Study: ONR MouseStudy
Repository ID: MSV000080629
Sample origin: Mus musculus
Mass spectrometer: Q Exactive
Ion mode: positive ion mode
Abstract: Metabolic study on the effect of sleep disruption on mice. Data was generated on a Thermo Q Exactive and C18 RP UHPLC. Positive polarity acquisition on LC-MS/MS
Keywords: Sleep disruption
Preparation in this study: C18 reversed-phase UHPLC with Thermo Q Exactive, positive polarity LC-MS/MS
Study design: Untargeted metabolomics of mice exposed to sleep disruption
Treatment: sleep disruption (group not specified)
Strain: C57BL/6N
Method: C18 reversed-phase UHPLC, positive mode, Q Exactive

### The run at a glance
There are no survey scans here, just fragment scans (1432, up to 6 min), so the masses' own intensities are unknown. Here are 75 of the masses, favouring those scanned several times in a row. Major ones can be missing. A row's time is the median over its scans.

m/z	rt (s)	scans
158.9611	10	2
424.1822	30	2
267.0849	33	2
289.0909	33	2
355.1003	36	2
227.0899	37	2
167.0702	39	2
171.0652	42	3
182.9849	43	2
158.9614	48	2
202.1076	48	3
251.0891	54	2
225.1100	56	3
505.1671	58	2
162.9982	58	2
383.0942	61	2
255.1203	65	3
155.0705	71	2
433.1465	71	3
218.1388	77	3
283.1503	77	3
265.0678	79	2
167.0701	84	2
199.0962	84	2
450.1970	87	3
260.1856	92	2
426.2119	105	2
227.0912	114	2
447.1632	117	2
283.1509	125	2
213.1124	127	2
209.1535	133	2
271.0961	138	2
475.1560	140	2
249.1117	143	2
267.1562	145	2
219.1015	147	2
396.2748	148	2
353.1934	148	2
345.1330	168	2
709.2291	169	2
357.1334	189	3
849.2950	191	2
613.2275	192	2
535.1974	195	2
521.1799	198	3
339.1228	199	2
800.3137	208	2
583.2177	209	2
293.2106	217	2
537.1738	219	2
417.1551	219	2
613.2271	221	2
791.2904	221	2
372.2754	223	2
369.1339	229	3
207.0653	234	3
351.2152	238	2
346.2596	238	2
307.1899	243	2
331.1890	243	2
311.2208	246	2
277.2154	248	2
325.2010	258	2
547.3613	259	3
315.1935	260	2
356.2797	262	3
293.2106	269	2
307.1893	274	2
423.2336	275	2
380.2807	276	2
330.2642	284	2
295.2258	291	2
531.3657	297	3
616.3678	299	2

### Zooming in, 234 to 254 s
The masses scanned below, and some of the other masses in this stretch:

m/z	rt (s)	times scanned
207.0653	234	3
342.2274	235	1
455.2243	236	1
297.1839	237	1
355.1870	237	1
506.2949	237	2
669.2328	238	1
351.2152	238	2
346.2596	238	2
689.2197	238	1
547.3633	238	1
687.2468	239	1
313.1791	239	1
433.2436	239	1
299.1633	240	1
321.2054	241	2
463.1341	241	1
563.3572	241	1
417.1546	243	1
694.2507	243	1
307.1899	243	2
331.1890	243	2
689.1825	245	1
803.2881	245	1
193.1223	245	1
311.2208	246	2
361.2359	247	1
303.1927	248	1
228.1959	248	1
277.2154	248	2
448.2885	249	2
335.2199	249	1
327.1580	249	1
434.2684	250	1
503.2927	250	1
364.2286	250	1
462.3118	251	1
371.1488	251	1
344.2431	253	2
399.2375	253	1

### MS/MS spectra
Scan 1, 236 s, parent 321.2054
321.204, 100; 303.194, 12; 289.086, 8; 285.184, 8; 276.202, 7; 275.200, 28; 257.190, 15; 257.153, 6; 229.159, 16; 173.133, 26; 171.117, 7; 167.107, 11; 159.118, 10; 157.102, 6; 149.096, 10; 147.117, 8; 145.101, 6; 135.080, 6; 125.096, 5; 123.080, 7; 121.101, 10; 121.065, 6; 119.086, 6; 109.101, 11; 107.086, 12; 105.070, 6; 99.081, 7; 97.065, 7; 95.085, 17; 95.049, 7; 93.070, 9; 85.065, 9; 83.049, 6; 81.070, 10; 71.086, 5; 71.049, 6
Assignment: Ion C19H29O4+, likely [M+H]+ of C19H28O4; structure open.
Structure candidates for C19H28O4 [M+H]+, most likely first:
CC1(C(=O)O)CCCC2(C)C3CCC4(O)CC3(CCC12)CC4=O (8%)
CC1(C(=O)O)CCCC2(C)C3=C(CCC12)C1OCCOC1CC3 (3%)
other (89%)
Peak formulas, by exact mass:
m/z 71.049 C4H7O+
m/z 71.086 C5H11+
m/z 81.070 C6H9+
m/z 83.049 C5H7O+
m/z 85.065 C5H9O+
m/z 93.070 C7H9+
m/z 95.049 C6H7O+
m/z 95.085 C7H11+
m/z 97.065 C6H9O+
m/z 99.081 C6H11O+
m/z 105.070 C8H9+
m/z 107.086 C8H11+
m/z 109.101 C8H13+
m/z 119.086 C9H11+
m/z 121.065 C8H9O+
m/z 121.101 C9H13+
m/z 123.080 C8H11O+
m/z 125.096 C8H13O+
m/z 135.080 C9H11O+
m/z 145.101 C11H13+
m/z 147.117 C11H15+
m/z 149.096 C10H13O+
m/z 157.102 C12H13+
m/z 159.118 C12H15+
m/z 167.107 C10H15O2+
m/z 171.117 C13H15+
m/z 173.133 C13H17+
m/z 229.159 C16H21O+
m/z 257.153 C17H21O2+
m/z 257.190 C18H25O+
m/z 275.200 C18H27O2+
m/z 285.184 C19H25O2+
m/z 303.194 C19H27O3+
m/z 321.204 C19H29O4+ (precursor)

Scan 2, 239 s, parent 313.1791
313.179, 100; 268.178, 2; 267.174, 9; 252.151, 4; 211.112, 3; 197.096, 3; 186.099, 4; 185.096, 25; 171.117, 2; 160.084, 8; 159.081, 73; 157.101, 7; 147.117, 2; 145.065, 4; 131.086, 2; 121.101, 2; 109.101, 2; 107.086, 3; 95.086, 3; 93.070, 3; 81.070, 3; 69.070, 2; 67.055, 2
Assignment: Composition C20H25O3+; not identified further.
Peak formulas, by exact mass:
m/z 81.070 C6H9+
m/z 95.086 C7H11+
m/z 107.086 C8H11+
m/z 145.065 C10H9O+
m/z 157.101 C12H13+
m/z 159.081 C11H11O+
m/z 185.096 C13H13O+
m/z 197.096 C14H13O+
m/z 211.112 C15H15O+
m/z 267.174 C19H23O+
m/z 313.179 C20H25O3+ (precursor)

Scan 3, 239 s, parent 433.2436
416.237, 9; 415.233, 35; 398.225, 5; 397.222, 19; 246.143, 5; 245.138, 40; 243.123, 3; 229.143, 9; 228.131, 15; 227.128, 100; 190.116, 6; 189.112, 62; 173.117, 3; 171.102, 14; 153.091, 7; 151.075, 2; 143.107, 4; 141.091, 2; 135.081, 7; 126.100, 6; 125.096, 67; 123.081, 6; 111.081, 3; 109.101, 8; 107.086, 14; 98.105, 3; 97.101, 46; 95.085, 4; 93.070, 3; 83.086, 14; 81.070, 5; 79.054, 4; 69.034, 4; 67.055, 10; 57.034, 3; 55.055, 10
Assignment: Best ion formula, uncertain: C21H37O9+.
Peak formulas, by exact mass:
m/z 55.055 C4H7+
m/z 67.055 C5H7+
m/z 69.034 C4H5O+
m/z 79.054 C6H7+
m/z 81.070 C6H9+
m/z 83.086 C6H11+
m/z 97.101 C7H13+
m/z 107.086 C8H11+
m/z 109.101 C8H13+
m/z 123.081 C8H11O+
m/z 125.096 C8H13O+
m/z 135.081 C9H11O+
m/z 153.091 C9H13O2+
m/z 171.102 C9H15O3+
m/z 189.112 C9H17O4+
m/z 227.128 C12H19O4+
m/z 229.143 C12H21O4+
m/z 245.138 C12H21O5+
m/z 397.222 C21H33O7+
m/z 415.233 C21H35O8+

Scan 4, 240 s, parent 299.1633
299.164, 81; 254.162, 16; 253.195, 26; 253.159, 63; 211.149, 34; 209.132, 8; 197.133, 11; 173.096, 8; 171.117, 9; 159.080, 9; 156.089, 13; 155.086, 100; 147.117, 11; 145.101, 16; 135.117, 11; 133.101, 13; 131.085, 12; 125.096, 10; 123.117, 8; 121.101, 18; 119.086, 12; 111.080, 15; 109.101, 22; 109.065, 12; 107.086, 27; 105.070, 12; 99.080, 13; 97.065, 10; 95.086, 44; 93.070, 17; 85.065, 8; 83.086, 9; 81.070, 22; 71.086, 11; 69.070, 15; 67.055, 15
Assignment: Composition C19H23O3+; not identified further.
Peak formulas, by exact mass:
m/z 67.055 C5H7+
m/z 69.070 C5H9+
m/z 71.086 C5H11+
m/z 81.070 C6H9+
m/z 83.086 C6H11+
m/z 85.065 C5H9O+
m/z 93.070 C7H9+
m/z 95.086 C7H11+
m/z 97.065 C6H9O+
m/z 99.080 C6H11O+
m/z 105.070 C8H9+
m/z 107.086 C8H11+
m/z 109.065 C7H9O+
m/z 109.101 C8H13+
m/z 111.080 C7H11O+
m/z 119.086 C9H11+
m/z 121.101 C9H13+
m/z 123.117 C9H15+
m/z 125.096 C8H13O+
m/z 131.085 C10H11+
m/z 133.101 C10H13+
m/z 135.117 C10H15+
m/z 145.101 C11H13+
m/z 147.117 C11H15+
m/z 155.086 C12H11+
m/z 159.080 C11H11O+
m/z 171.117 C13H15+
m/z 173.096 C12H13O+
m/z 197.133 C15H17+
m/z 209.132 C16H17+
m/z 211.149 C16H19+
m/z 253.159 C18H21O+
m/z 299.164 C19H23O3+ (precursor)

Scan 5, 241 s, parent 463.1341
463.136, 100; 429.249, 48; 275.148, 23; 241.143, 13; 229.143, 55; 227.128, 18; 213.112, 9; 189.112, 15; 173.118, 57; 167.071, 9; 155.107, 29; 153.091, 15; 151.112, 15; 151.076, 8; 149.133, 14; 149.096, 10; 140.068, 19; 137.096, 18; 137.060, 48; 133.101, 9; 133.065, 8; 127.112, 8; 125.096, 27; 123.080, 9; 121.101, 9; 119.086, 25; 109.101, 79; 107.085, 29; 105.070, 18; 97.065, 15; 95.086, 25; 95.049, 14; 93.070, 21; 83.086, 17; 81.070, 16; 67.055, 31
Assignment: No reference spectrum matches. Ranked ion formulas (unconfirmed): C21H23N2O10+ 0.35. Low-mass fragments fit 173.118 C9H17O3+, 167.071 C9H11O3+, 151.112 C10H15O+, 149.133 C11H17+, 149.096 C10H13O+, 133.101 C10H13+, 127.112 C8H15O+, 125.096 C8H13O+, 123.080 C8H11O+, 121.101 C9H13+, 119.086 C9H11+, 109.101 C8H13+, 107.085 C8H11+, 105.070 C8H9+, 97.065 C6H9O+, 95.086 C7H11+, 95.049 C6H7O+, 93.070 C7H9+, 83.086 C6H11+, 81.070 C6H9+, 67.055 C5H7+.

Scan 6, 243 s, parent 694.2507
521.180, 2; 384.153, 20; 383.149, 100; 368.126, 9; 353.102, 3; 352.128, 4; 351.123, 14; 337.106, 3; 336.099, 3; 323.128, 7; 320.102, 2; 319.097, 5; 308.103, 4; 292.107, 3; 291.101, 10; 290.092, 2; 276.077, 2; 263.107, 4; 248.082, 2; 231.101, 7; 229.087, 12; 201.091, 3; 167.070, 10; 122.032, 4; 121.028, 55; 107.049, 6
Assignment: Ion C36H40NO13+, likely [M+NH4]+ of C36H36O13; structure open.
Peak formulas, by exact mass:
m/z 107.049 C7H7O+
m/z 121.028 C7H5O2+
m/z 167.070 C9H11O3+
m/z 229.087 C14H13O3+
m/z 231.101 C14H15O3+
m/z 263.107 C18H15O2+
m/z 291.101 C19H15O3+
m/z 319.097 C20H15O4+
m/z 323.128 C20H19O4+
m/z 351.123 C21H19O5+
m/z 383.149 C22H23O6+

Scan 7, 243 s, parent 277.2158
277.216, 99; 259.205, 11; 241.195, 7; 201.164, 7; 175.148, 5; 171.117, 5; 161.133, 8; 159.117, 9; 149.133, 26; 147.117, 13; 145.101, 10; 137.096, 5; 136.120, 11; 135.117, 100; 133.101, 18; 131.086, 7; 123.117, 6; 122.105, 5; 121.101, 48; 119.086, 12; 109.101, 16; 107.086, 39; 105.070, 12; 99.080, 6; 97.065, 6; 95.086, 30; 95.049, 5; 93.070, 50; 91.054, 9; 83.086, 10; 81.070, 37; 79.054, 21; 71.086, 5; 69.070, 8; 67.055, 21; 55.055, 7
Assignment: Composition C18H29O2+; not identified further.
Peak formulas, by exact mass:
m/z 55.055 C4H7+
m/z 67.055 C5H7+
m/z 69.070 C5H9+
m/z 71.086 C5H11+
m/z 79.054 C6H7+
m/z 81.070 C6H9+
m/z 83.086 C6H11+
m/z 91.054 C7H7+
m/z 93.070 C7H9+
m/z 95.049 C6H7O+
m/z 95.086 C7H11+
m/z 97.065 C6H9O+
m/z 99.080 C6H11O+
m/z 105.070 C8H9+
m/z 107.086 C8H11+
m/z 109.101 C8H13+
m/z 119.086 C9H11+
m/z 121.101 C9H13+
m/z 123.117 C9H15+
m/z 131.086 C10H11+
m/z 133.101 C10H13+
m/z 135.117 C10H15+
m/z 137.096 C9H13O+
m/z 145.101 C11H13+
m/z 147.117 C11H15+
m/z 149.133 C11H17+
m/z 159.117 C12H15+
m/z 161.133 C12H17+
m/z 175.148 C13H19+
m/z 201.164 C15H21+
m/z 241.195 C18H25+
m/z 259.205 C18H27O+
m/z 277.216 C18H29O2+ (precursor)

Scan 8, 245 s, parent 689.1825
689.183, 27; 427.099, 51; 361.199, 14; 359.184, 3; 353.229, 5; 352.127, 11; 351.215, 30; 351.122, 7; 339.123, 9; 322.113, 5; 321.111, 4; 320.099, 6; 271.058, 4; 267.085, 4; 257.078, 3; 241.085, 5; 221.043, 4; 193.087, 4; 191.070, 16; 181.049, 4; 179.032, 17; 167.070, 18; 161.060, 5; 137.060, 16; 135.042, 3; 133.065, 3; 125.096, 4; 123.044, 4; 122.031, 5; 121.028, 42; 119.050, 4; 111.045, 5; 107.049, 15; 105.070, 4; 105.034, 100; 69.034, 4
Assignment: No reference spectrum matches. Ranked ion formulas (unconfirmed): C31H33N2O16+ 0.42. Low-mass fragments fit 111.045 C6H7O2+, 107.049 C7H7O+.

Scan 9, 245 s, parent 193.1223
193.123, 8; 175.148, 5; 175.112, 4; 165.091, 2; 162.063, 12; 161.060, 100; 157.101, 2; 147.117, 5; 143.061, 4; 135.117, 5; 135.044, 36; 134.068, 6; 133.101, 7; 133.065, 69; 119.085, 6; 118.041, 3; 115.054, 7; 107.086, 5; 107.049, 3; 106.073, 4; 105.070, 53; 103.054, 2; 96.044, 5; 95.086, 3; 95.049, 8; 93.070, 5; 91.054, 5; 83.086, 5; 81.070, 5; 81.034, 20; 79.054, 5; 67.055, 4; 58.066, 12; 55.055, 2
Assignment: Composition C12H17O2+; not identified further.
Peak formulas, by exact mass:
m/z 67.055 C5H7+
m/z 79.054 C6H7+
m/z 81.034 C5H5O+
m/z 81.070 C6H9+
m/z 83.086 C6H11+
m/z 91.054 C7H7+
m/z 93.070 C7H9+
m/z 95.049 C6H7O+
m/z 105.070 C8H9+
m/z 107.086 C8H11+
m/z 115.054 C9H7+
m/z 119.085 C9H11+
m/z 133.065 C9H9O+
m/z 133.101 C10H13+
m/z 135.044 C8H7O2+
m/z 135.117 C10H15+
m/z 147.117 C11H15+
m/z 193.123 C12H17O2+ (precursor)

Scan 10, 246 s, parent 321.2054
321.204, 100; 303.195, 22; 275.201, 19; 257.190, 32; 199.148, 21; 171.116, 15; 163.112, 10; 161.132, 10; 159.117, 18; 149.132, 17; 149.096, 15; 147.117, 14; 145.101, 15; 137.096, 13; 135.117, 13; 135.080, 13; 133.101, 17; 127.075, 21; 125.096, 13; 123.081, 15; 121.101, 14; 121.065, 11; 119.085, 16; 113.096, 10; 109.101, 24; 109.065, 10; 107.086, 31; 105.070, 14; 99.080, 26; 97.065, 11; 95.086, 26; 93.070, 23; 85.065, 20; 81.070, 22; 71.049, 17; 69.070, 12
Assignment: Composition C19H29O4+; not identified further.
Peak formulas, by exact mass:
m/z 69.070 C5H9+
m/z 71.049 C4H7O+
m/z 81.070 C6H9+
m/z 85.065 C5H9O+
m/z 93.070 C7H9+
m/z 95.086 C7H11+
m/z 97.065 C6H9O+
m/z 99.080 C6H11O+
m/z 105.070 C8H9+
m/z 107.086 C8H11+
m/z 109.065 C7H9O+
m/z 109.101 C8H13+
m/z 113.096 C7H13O+
m/z 119.085 C9H11+
m/z 121.065 C8H9O+
m/z 121.101 C9H13+
m/z 123.081 C8H11O+
m/z 125.096 C8H13O+
m/z 127.075 C7H11O2+
m/z 133.101 C10H13+
m/z 135.080 C9H11O+
m/z 135.117 C10H15+
m/z 137.096 C9H13O+
m/z 145.101 C11H13+
m/z 147.117 C11H15+
m/z 149.096 C10H13O+
m/z 149.132 C11H17+
m/z 159.117 C12H15+
m/z 161.132 C12H17+
m/z 163.112 C11H15O+
m/z 171.116 C13H15+
m/z 199.148 C15H19+
m/z 257.190 C18H25O+
m/z 275.201 C18H27O2+
m/z 303.195 C19H27O3+
m/z 321.204 C19H29O4+ (precursor)

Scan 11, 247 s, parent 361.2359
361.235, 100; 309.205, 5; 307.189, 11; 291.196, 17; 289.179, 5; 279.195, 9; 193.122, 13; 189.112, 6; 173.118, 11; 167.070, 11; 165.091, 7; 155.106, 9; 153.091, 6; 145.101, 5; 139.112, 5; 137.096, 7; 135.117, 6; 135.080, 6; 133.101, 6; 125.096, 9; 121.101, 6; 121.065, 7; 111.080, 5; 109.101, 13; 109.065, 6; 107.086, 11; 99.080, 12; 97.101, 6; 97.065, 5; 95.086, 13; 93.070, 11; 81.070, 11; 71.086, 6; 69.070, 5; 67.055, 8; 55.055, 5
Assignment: Best ion formula, uncertain: C22H33O4+.
Peak formulas, by exact mass:
m/z 55.055 C4H7+
m/z 67.055 C5H7+
m/z 69.070 C5H9+
m/z 71.086 C5H11+
m/z 81.070 C6H9+
m/z 93.070 C7H9+
m/z 95.086 C7H11+
m/z 97.065 C6H9O+
m/z 97.101 C7H13+
m/z 99.080 C6H11O+
m/z 107.086 C8H11+
m/z 109.065 C7H9O+
m/z 109.101 C8H13+
m/z 111.080 C7H11O+
m/z 121.065 C8H9O+
m/z 121.101 C9H13+
m/z 125.096 C8H13O+
m/z 133.101 C10H13+
m/z 135.080 C9H11O+
m/z 135.117 C10H15+
m/z 137.096 C9H13O+
m/z 139.112 C9H15O+
m/z 145.101 C11H13+
m/z 153.091 C9H13O2+
m/z 155.106 C9H15O2+
m/z 165.091 C10H13O2+
m/z 167.070 C9H11O3+
m/z 173.118 C9H17O3+
m/z 189.112 C9H17O4+
m/z 193.122 C12H17O2+
m/z 279.195 C17H27O3+
m/z 289.179 C18H25O3+
m/z 291.196 C18H27O3+
m/z 307.189 C18H27O4+
m/z 309.205 C18H29O4+
m/z 361.235 C22H33O4+ (precursor)

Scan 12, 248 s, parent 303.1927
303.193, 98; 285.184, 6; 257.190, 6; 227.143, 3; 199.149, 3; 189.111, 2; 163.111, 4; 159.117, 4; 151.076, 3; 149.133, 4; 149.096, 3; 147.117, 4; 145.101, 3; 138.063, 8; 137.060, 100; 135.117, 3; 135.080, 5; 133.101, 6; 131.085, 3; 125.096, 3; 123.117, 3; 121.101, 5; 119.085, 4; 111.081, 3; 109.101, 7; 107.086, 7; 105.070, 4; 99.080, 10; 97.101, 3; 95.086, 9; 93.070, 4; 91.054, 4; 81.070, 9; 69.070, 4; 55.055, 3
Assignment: Best ion formula, uncertain: C14H27N2O5+. The call may need more than this one scan.
Peak formulas, by exact mass:
m/z 69.070 C5H9+
m/z 81.070 C6H9+
m/z 95.086 C7H11+
m/z 99.080 C6H11O+
m/z 107.086 C8H11+
m/z 109.101 C8H13+
m/z 121.101 C9H13+
m/z 133.101 C10H13+
m/z 135.080 C9H11O+
m/z 137.060 C8H9O2+
m/z 303.193 C14H27N2O5+ (precursor)

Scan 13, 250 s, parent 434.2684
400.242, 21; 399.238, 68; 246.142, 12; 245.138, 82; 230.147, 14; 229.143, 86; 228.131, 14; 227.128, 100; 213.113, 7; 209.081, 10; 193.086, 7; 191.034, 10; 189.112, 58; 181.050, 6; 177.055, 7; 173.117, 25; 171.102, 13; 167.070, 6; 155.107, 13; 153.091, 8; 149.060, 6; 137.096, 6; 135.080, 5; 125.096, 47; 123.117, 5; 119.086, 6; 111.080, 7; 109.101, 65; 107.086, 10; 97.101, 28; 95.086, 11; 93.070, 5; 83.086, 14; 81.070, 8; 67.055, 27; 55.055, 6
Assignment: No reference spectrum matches. No formula scored well. Low-mass fragments fit 173.117 C9H17O3+, 171.102 C9H15O3+, 155.107 C9H15O2+, 137.096 C9H13O+, 125.096 C8H13O+, 119.086 C9H11+, 111.080 C7H11O+, 109.101 C8H13+, 107.086 C8H11+, 97.101 C7H13+, 95.086 C7H11+, 93.070 C7H9+, 83.086 C6H11+, 81.070 C6H9+, 67.055 C5H7+, 55.055 C4H7+.

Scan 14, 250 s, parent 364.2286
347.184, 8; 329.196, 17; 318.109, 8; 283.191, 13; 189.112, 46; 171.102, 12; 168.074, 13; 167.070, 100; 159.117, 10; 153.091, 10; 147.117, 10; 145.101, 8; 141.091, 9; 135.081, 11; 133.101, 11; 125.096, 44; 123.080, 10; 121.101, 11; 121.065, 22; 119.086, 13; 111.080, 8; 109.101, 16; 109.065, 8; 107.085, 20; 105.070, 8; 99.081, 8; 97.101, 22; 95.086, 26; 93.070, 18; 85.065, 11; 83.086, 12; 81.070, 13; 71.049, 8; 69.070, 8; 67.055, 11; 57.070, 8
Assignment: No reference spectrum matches. No formula scored well. Low-mass fragments fit 159.117 C12H15+, 147.117 C11H15+, 145.101 C11H13+, 141.091 C8H13O2+, 135.081 C9H11O+, 133.101 C10H13+, 125.096 C8H13O+, 121.101 C9H13+, 121.065 C8H9O+, 119.086 C9H11+, 109.101 C8H13+, 107.085 C8H11+, 105.070 C8H9+, 99.081 C6H11O+, 97.101 C7H13+, 95.086 C7H11+, 93.070 C7H9+, 85.065 C5H9O+, 83.086 C6H11+, 81.070 C6H9+, 71.049 C4H7O+, 69.070 C5H9+, 67.055 C5H7+, 57.070 C4H9+.

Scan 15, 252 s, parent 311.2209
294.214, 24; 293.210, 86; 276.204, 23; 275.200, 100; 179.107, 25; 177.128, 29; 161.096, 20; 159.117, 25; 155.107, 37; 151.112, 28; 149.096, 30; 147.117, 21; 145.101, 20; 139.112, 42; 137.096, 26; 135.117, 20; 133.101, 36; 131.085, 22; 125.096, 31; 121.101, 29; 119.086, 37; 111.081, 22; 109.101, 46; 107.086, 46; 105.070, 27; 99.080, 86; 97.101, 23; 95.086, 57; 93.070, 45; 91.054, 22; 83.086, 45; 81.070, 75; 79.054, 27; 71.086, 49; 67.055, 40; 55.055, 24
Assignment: Composition C18H31O4+; not identified further.
Peak formulas, by exact mass:
m/z 55.055 C4H7+
m/z 67.055 C5H7+
m/z 71.086 C5H11+
m/z 79.054 C6H7+
m/z 81.070 C6H9+
m/z 83.086 C6H11+
m/z 91.054 C7H7+
m/z 93.070 C7H9+
m/z 95.086 C7H11+
m/z 97.101 C7H13+
m/z 99.080 C6H11O+
m/z 105.070 C8H9+
m/z 107.086 C8H11+
m/z 109.101 C8H13+
m/z 111.081 C7H11O+
m/z 119.086 C9H11+
m/z 121.101 C9H13+
m/z 125.096 C8H13O+
m/z 131.085 C10H11+
m/z 133.101 C10H13+
m/z 135.117 C10H15+
m/z 137.096 C9H13O+
m/z 139.112 C9H15O+
m/z 145.101 C11H13+
m/z 147.117 C11H15+
m/z 149.096 C10H13O+
m/z 151.112 C10H15O+
m/z 155.107 C9H15O2+
m/z 159.117 C12H15+
m/z 161.096 C11H13O+
m/z 177.128 C12H17O+
m/z 179.107 C11H15O2+
m/z 275.200 C18H27O2+
m/z 293.210 C18H29O3+

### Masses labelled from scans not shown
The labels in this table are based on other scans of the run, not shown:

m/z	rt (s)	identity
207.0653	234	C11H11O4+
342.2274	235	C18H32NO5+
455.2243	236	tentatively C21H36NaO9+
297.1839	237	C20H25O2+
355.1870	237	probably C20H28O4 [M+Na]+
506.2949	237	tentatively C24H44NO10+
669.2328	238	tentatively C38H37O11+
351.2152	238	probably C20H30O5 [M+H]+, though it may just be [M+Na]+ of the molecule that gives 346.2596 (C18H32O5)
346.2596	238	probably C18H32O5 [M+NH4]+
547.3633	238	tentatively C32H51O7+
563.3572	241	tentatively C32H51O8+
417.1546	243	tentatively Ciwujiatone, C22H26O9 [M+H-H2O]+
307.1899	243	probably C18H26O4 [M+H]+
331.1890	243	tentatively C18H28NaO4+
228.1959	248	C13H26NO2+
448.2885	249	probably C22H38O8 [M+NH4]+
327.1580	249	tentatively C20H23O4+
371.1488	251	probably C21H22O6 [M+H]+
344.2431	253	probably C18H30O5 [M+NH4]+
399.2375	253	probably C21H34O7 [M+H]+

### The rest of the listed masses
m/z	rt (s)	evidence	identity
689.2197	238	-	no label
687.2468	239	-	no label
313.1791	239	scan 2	C20H25O3+
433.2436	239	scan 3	tentatively C21H37O9+
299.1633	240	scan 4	C19H23O3+
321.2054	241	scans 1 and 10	probably C19H28O4 [M+H]+
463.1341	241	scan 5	no label
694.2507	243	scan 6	probably C36H36O13 [M+NH4]+
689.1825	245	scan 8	no label
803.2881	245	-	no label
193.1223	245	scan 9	C12H17O2+
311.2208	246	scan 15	C18H31O4+
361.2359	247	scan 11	tentatively C22H33O4+
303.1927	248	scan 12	tentatively C14H27N2O5+
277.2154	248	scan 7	C18H29O2+
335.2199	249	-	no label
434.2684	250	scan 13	no label
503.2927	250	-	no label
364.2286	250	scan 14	no label
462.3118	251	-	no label